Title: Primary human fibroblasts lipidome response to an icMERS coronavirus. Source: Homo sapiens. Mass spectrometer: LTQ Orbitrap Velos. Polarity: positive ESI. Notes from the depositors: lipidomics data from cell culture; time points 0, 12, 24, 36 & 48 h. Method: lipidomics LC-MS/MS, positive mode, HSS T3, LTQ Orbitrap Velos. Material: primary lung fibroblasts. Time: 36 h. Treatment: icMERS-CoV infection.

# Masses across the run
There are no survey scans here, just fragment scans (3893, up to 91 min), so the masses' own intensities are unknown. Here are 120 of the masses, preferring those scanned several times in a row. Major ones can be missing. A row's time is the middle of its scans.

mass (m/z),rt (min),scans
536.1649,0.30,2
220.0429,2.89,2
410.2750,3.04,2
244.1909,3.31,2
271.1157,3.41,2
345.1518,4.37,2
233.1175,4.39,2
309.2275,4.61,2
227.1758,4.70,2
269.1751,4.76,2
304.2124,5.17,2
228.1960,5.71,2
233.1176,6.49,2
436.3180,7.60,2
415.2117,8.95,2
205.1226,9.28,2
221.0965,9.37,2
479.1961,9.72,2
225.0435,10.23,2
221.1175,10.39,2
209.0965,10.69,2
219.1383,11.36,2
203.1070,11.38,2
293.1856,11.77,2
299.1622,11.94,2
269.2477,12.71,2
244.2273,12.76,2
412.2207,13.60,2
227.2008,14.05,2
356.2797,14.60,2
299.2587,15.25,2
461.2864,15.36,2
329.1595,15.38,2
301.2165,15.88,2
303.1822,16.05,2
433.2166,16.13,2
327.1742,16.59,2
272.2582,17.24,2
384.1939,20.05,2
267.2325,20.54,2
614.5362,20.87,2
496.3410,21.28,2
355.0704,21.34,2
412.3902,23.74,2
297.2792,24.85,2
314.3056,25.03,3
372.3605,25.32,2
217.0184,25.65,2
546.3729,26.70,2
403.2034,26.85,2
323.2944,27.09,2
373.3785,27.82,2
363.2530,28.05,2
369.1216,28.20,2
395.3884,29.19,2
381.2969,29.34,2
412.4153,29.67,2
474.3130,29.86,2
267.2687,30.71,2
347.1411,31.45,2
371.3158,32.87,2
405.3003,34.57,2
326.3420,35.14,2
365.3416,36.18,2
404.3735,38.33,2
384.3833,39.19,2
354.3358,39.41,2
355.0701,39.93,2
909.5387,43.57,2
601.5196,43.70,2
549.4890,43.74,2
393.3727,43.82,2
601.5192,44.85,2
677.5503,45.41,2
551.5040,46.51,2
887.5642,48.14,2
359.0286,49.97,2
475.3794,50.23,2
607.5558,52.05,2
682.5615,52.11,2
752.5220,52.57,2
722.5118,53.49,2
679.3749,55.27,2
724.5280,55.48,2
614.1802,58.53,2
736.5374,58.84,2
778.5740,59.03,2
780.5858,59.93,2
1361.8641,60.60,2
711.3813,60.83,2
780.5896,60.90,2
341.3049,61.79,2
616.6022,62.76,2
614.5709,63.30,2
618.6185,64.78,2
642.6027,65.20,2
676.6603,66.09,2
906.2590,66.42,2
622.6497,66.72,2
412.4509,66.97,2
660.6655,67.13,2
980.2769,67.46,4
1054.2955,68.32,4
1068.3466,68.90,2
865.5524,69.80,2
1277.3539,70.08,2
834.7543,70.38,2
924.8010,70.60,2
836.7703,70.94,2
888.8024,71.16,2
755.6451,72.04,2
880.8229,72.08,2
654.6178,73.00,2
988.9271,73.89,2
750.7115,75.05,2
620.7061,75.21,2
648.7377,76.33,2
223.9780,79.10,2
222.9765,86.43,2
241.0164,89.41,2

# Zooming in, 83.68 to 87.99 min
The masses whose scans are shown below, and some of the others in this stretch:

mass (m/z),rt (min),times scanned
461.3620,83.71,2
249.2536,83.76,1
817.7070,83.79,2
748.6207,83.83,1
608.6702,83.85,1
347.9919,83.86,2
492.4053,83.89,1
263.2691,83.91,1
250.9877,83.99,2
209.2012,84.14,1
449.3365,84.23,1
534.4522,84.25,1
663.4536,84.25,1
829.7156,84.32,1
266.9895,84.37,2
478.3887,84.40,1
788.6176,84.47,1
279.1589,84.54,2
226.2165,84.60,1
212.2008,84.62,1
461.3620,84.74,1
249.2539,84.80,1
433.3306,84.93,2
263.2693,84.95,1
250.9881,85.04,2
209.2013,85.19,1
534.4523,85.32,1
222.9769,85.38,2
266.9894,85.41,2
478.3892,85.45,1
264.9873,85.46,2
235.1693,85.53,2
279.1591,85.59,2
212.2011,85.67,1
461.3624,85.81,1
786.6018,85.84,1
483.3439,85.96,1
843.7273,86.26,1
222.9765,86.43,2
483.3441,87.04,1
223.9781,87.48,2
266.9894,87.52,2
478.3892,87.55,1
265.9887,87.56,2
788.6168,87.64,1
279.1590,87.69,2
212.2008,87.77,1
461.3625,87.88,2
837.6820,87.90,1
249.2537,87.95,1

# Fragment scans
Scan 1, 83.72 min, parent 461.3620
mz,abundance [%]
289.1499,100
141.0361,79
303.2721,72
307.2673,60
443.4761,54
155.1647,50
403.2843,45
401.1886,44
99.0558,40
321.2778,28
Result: The ion is C29H49O4+. A better scan would help confirm this. Some main peaks are unassigned, so the spectrum may be mixed.

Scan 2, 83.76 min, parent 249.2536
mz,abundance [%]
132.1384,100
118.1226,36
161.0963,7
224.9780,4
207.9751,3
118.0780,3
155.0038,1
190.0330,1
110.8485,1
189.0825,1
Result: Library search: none. Formula: undetermined. Fragments with one fitting formula: 132.1384 C7H18NO+, 118.1226 C6H16NO+.

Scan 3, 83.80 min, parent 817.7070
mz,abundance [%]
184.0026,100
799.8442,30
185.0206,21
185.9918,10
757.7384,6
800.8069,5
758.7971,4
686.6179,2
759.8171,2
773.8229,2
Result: Best ion formula, uncertain: C47H96N2O6P+. What was isolated is the M+2 isotope of that ion.

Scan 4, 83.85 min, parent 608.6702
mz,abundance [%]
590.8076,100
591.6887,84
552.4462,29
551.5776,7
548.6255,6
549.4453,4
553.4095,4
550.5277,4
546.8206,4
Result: Best ion formula, uncertain: C41H86NO+. A better scan would help confirm this.

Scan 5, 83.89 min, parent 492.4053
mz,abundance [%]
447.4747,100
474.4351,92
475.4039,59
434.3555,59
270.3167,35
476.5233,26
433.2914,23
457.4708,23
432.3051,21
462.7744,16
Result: Best ion formula, uncertain: C30H54NO4+. Some main peaks are unassigned, so the spectrum may be mixed.

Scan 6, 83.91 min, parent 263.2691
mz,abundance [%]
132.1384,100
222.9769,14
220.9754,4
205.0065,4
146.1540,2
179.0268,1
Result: Best ion formula, uncertain: C14H35N2O2+. Estimated probability 0.81.
Peak assignments: m/z 132.1384 C7H18NO+

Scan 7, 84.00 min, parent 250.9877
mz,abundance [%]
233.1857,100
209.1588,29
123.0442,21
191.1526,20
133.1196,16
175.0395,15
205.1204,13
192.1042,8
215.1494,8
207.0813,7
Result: Likely inorganic or metal-containing ion. A better scan would help confirm this. Estimated probability 0.78.

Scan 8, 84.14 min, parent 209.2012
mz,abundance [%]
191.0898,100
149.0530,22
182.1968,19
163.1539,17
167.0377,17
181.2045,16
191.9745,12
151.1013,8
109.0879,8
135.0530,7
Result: The ion is C13H25N2+. A better scan would help confirm this. Some main peaks are unassigned, so the spectrum may be mixed.

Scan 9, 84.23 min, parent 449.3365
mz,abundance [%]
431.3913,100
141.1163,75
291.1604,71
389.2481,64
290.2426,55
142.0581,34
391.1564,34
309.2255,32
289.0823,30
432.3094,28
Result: Best ion formula, uncertain: C26H45N2O4+.

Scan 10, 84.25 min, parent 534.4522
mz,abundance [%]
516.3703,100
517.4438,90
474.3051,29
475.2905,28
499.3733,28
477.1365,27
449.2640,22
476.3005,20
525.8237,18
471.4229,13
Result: Best ion formula, uncertain: C33H60NO4+. A better scan would help confirm this.

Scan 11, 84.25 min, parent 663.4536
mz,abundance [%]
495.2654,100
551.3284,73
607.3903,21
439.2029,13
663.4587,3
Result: [M+H]+ of C42H63O4P, probably Tris(2,4-di-tert-butylphenyl)phosphate, CC(C)(C)c1ccc(OP(=O)(Oc2ccc(C(C)(C)C)cc2C(C)(C)C)Oc2ccc(C(C)(C)C)cc2C(C)(C)C)c(C(C)(C)C)c1. Estimated probability 0.80. Class: Organic phosphoric acids and derivatives.
Chance of each structure for C42H63O4P [M+H]+: Tris(2,4-di-tert-butylphenyl)phosphate, CC(C)(C)c1ccc(OP(=O)(Oc2ccc(C(C)(C)C)cc2C(C)(C)C)Oc2ccc(C(C)(C)C)cc2C(C)(C)C)c(C(C)(C)C)c1 0.80; tris(3,5-ditert-butylphenyl) phosphate, CC(C)(C)c1cc(OP(=O)(Oc2cc(C(C)(C)C)cc(C(C)(C)C)c2)Oc2cc(C(C)(C)C)cc(C(C)(C)C)c2)cc(C(C)(C)C)c1 0.04; other 0.16
Peak assignments: m/z 439.2029 C26H32O4P+; m/z 495.2654 C30H40O4P+; m/z 551.3284 C34H48O4P+; m/z 607.3903 C38H56O4P+ (C4H8 lost); m/z 663.4587 C42H64O4P+ (precursor)

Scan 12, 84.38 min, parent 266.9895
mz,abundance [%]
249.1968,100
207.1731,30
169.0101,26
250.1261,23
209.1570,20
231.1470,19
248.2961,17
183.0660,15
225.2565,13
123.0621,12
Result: Likely inorganic or metal-containing ion. A better scan would help confirm this. Estimated probability 0.78.

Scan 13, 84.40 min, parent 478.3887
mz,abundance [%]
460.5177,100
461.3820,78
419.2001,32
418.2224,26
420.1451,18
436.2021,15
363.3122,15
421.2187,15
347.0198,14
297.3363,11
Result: Best ion formula, uncertain: C29H52NO4+. Some main peaks are unassigned, so the spectrum may be mixed.

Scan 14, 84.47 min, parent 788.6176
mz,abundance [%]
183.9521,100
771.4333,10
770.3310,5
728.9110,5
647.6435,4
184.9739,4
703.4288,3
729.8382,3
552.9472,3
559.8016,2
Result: Best ion formula, uncertain: C44H87NO8P+. Some main peaks are unassigned, so the spectrum may be mixed.

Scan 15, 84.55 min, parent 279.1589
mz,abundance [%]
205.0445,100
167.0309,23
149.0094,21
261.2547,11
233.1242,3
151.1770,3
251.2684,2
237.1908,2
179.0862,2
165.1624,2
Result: The ion is C16H23O4+. A better scan would help confirm this. Some main peaks are unassigned, so the spectrum may be mixed.

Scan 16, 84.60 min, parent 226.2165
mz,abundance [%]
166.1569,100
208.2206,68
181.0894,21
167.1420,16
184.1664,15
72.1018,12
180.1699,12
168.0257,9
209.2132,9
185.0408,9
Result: Best ion formula, uncertain: C14H28NO+. Some main peaks are unassigned, so the spectrum may be mixed.

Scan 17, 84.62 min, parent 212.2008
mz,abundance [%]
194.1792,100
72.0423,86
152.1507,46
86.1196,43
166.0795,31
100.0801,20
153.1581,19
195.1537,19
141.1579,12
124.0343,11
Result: The ion is C13H26NO+. Some main peaks are unassigned, so the spectrum may be mixed.

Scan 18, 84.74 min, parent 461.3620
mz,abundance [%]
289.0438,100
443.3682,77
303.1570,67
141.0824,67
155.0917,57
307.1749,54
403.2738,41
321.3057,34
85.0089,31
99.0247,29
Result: Best ion formula, uncertain: C29H49O4+. A better scan would help confirm this. Some main peaks are unassigned, so the spectrum may be mixed.

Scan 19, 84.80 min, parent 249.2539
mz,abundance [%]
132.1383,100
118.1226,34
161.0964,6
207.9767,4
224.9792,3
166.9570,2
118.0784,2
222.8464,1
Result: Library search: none. Formula: undetermined. Fragments with one fitting formula: 132.1383 C7H18NO+, 118.1226 C6H16NO+.

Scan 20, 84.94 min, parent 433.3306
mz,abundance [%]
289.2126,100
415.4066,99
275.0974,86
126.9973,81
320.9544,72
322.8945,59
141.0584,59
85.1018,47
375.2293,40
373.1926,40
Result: Best ion formula, uncertain: C27H45O4+. Some main peaks are unassigned, so the spectrum may be mixed.

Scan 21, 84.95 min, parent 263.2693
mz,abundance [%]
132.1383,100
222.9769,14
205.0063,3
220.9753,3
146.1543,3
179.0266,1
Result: Best ion formula, uncertain: C14H35N2O2+. Estimated probability 0.81.
Peak assignments: m/z 132.1383 C7H18NO+

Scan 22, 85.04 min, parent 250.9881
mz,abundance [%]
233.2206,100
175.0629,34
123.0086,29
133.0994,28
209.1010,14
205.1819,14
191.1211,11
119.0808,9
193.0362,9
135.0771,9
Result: Likely inorganic or metal-containing ion. A better scan would help confirm this. Estimated probability 0.78.

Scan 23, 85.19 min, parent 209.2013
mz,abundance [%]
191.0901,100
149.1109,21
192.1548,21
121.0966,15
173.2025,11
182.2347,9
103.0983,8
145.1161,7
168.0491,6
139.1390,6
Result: The ion is C13H25N2+. A better scan would help confirm this. Some main peaks are unassigned, so the spectrum may be mixed.

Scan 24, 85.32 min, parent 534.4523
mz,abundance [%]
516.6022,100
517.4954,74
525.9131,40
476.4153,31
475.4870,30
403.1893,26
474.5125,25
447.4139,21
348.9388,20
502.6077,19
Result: Best ion formula, uncertain: C33H60NO4+. A better scan would help confirm this. Some main peaks are unassigned, so the spectrum may be mixed.

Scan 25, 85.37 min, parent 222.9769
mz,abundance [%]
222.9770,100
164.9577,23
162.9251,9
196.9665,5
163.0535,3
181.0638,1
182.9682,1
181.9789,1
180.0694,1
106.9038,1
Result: Likely inorganic or metal-containing ion. Estimated probability 0.80.

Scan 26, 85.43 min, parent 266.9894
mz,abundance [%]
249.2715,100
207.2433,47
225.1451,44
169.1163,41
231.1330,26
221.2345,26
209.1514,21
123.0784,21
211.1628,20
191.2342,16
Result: Likely inorganic or metal-containing ion. A better scan would help confirm this. Estimated probability 0.78.

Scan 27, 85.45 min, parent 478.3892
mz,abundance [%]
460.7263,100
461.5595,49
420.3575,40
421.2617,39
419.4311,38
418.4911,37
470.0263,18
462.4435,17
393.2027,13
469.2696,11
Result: Best ion formula, uncertain: C29H52NO4+. A better scan would help confirm this. Some main peaks are unassigned, so the spectrum may be mixed.

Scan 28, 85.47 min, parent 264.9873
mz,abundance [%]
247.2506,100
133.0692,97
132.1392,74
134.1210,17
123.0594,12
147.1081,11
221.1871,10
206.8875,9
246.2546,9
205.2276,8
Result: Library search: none. Formula: undetermined.

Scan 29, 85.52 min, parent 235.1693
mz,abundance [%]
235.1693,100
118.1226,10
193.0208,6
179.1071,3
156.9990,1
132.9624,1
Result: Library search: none. Formula: undetermined. Neutral losses: C4H8 to 179.1071.

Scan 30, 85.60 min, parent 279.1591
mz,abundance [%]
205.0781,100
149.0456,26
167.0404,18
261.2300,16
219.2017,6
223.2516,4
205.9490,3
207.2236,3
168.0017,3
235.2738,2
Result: The ion is C16H23O4+. A better scan would help confirm this. Some main peaks are unassigned, so the spectrum may be mixed.

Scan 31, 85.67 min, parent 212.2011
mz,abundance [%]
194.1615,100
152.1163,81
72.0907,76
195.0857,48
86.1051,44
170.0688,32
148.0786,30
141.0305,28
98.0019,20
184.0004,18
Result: Best ion formula, uncertain: C13H26NO+. Some main peaks are unassigned, so the spectrum may be mixed.

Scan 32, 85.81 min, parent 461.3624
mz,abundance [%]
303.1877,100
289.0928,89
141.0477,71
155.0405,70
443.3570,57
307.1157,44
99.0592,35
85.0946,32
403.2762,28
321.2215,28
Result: The ion is C29H49O4+. A better scan would help confirm this. Some main peaks are unassigned, so the spectrum may be mixed.

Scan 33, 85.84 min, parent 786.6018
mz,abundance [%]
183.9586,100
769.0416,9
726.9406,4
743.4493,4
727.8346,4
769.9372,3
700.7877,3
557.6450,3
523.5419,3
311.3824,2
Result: Best ion formula, uncertain: C44H85NO8P+. Some main peaks are unassigned, so the spectrum may be mixed.

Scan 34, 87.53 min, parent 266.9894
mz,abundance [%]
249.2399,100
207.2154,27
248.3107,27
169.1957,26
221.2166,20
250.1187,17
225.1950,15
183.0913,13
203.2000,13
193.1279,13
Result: Likely inorganic or metal-containing ion. A better scan would help confirm this. Estimated probability 0.78.

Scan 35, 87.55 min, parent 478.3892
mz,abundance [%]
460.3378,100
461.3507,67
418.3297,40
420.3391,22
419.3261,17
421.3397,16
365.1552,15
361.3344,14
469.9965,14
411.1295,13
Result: Best ion formula, uncertain: C29H52NO4+. Some main peaks are unassigned, so the spectrum may be mixed.

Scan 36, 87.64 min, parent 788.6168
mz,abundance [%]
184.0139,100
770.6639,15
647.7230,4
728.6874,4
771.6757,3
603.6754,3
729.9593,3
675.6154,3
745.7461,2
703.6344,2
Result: Best ion formula, uncertain: C44H87NO8P+. A better scan would help confirm this. Estimated probability 0.81.

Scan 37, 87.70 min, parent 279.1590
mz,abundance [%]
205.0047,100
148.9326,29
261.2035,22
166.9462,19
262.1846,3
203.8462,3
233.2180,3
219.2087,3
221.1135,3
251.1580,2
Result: The ion is C16H23O4+. A better scan would help confirm this. Some main peaks are unassigned, so the spectrum may be mixed.

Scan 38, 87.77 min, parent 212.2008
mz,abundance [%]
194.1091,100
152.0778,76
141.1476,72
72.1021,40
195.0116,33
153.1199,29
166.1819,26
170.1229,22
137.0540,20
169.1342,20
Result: Best ion formula, uncertain: C13H26NO+. Some main peaks are unassigned, so the spectrum may be mixed.

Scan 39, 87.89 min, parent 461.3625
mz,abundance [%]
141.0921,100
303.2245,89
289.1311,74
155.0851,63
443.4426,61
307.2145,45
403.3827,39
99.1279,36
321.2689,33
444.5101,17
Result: The ion is C29H49O4+. A better scan would help confirm this. Some main peaks are unassigned, so the spectrum may be mixed.

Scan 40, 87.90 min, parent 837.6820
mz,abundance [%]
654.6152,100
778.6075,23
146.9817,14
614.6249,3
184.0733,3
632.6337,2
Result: Likely the lipid SM 42:1;O2 (C47H95N2O6P, [M+Na]+). Estimated probability 0.83.
Peak assignments: m/z 146.9817 C2H5NaO4P+; m/z 778.6075 C44H86NNaO6P+ (C3H9N lost)

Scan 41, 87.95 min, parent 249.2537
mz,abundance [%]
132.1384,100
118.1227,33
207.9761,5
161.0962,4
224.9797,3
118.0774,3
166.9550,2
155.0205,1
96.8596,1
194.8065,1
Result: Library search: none. Formula: undetermined. Fragments with one fitting formula: 132.1384 C7H18NO+, 118.1227 C6H16NO+.

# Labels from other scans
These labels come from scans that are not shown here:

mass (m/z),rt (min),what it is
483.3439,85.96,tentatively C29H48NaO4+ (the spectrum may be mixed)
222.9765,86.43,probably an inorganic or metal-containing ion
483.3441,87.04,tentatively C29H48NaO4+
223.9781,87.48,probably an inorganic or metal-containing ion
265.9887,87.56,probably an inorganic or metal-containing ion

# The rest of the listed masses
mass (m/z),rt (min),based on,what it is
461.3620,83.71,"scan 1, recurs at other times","probably C29H49O4+ (the spectrum may be mixed) (perhaps background, or a peak's tail)"
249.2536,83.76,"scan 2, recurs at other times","not assigned (perhaps background, or a peak's tail)"
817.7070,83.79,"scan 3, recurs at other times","perhaps an isotope peak of C47H96N2O6P+ (perhaps background, or a peak's tail)"
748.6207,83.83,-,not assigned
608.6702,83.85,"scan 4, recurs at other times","tentatively C41H86NO+ (perhaps background, or a peak's tail)"
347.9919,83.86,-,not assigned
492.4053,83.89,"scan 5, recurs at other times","tentatively C30H54NO4+ (the spectrum may be mixed) (perhaps background, or a peak's tail)"
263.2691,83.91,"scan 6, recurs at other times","tentatively C14H35N2O2+ (perhaps background, or a peak's tail)"
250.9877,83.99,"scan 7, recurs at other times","probably an inorganic or metal-containing ion (perhaps background, or a peak's tail)"
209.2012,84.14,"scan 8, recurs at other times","probably C13H25N2+ (the spectrum may be mixed) (perhaps background, or a peak's tail)"
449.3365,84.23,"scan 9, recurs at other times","tentatively C26H45N2O4+ (perhaps background, or a peak's tail)"
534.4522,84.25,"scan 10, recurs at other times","tentatively C33H60NO4+ (perhaps background, or a peak's tail)"
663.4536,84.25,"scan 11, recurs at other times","likely Tris(2,4-di-tert-butylphenyl)phosphate, C42H63O4P [M+H]+, usually a lab contaminant (perhaps background, or a peak's tail)"
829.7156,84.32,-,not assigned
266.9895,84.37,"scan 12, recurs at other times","probably an inorganic or metal-containing ion (perhaps background, or a peak's tail)"
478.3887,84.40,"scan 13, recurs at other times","tentatively C29H52NO4+ (the spectrum may be mixed) (perhaps background, or a peak's tail)"
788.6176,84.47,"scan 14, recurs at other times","tentatively C44H87NO8P+ (the spectrum may be mixed) (perhaps background, or a peak's tail)"
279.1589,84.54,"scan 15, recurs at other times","probably C16H23O4+ (the spectrum may be mixed) (perhaps background, or a peak's tail)"
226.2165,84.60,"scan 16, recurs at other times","tentatively C14H28NO+ (the spectrum may be mixed) (perhaps background, or a peak's tail)"
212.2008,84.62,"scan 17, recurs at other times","probably C13H26NO+ (the spectrum may be mixed) (perhaps background, or a peak's tail)"
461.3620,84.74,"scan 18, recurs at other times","tentatively C29H49O4+ (the spectrum may be mixed) (perhaps background, or a peak's tail)"
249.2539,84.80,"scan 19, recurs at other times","not assigned (perhaps background, or a peak's tail)"
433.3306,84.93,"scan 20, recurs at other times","tentatively C27H45O4+ (the spectrum may be mixed) (perhaps background, or a peak's tail)"
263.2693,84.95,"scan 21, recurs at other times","tentatively C14H35N2O2+ (perhaps background, or a peak's tail)"
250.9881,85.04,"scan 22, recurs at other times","probably an inorganic or metal-containing ion (perhaps background, or a peak's tail)"
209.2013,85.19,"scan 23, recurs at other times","probably C13H25N2+ (the spectrum may be mixed) (perhaps background, or a peak's tail)"
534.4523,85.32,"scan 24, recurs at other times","tentatively C33H60NO4+ (the spectrum may be mixed) (perhaps background, or a peak's tail)"
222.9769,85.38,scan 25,probably an inorganic or metal-containing ion
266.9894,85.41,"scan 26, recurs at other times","probably an inorganic or metal-containing ion (perhaps background, or a peak's tail)"
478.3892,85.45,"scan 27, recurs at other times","tentatively C29H52NO4+ (the spectrum may be mixed) (perhaps background, or a peak's tail)"
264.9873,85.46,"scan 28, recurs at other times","not assigned (perhaps background, or a peak's tail)"
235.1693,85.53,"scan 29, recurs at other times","not assigned (perhaps background, or a peak's tail)"
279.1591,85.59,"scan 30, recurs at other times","probably C16H23O4+ (the spectrum may be mixed) (perhaps background, or a peak's tail)"
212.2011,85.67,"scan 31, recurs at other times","tentatively C13H26NO+ (the spectrum may be mixed) (perhaps background, or a peak's tail)"
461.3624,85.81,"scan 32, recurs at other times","probably C29H49O4+ (the spectrum may be mixed) (perhaps background, or a peak's tail)"
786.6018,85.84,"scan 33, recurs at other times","tentatively C44H85NO8P+ (the spectrum may be mixed) (perhaps background, or a peak's tail)"
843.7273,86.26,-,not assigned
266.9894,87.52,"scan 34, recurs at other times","probably an inorganic or metal-containing ion (perhaps background, or a peak's tail)"
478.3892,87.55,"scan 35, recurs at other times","tentatively C29H52NO4+ (the spectrum may be mixed) (perhaps background, or a peak's tail)"
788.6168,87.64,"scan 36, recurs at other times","tentatively C44H87NO8P+ (perhaps background, or a peak's tail)"
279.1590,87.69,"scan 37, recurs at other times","probably C16H23O4+ (the spectrum may be mixed) (perhaps background, or a peak's tail)"
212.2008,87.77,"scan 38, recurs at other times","tentatively C13H26NO+ (the spectrum may be mixed) (perhaps background, or a peak's tail)"
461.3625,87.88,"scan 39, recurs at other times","probably C29H49O4+ (the spectrum may be mixed) (perhaps background, or a peak's tail)"
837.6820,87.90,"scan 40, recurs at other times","likely SM 42:1;O2, C47H95N2O6P [M+Na]+ (perhaps background, or a peak's tail)"
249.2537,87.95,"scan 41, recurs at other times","not assigned (perhaps background, or a peak's tail)"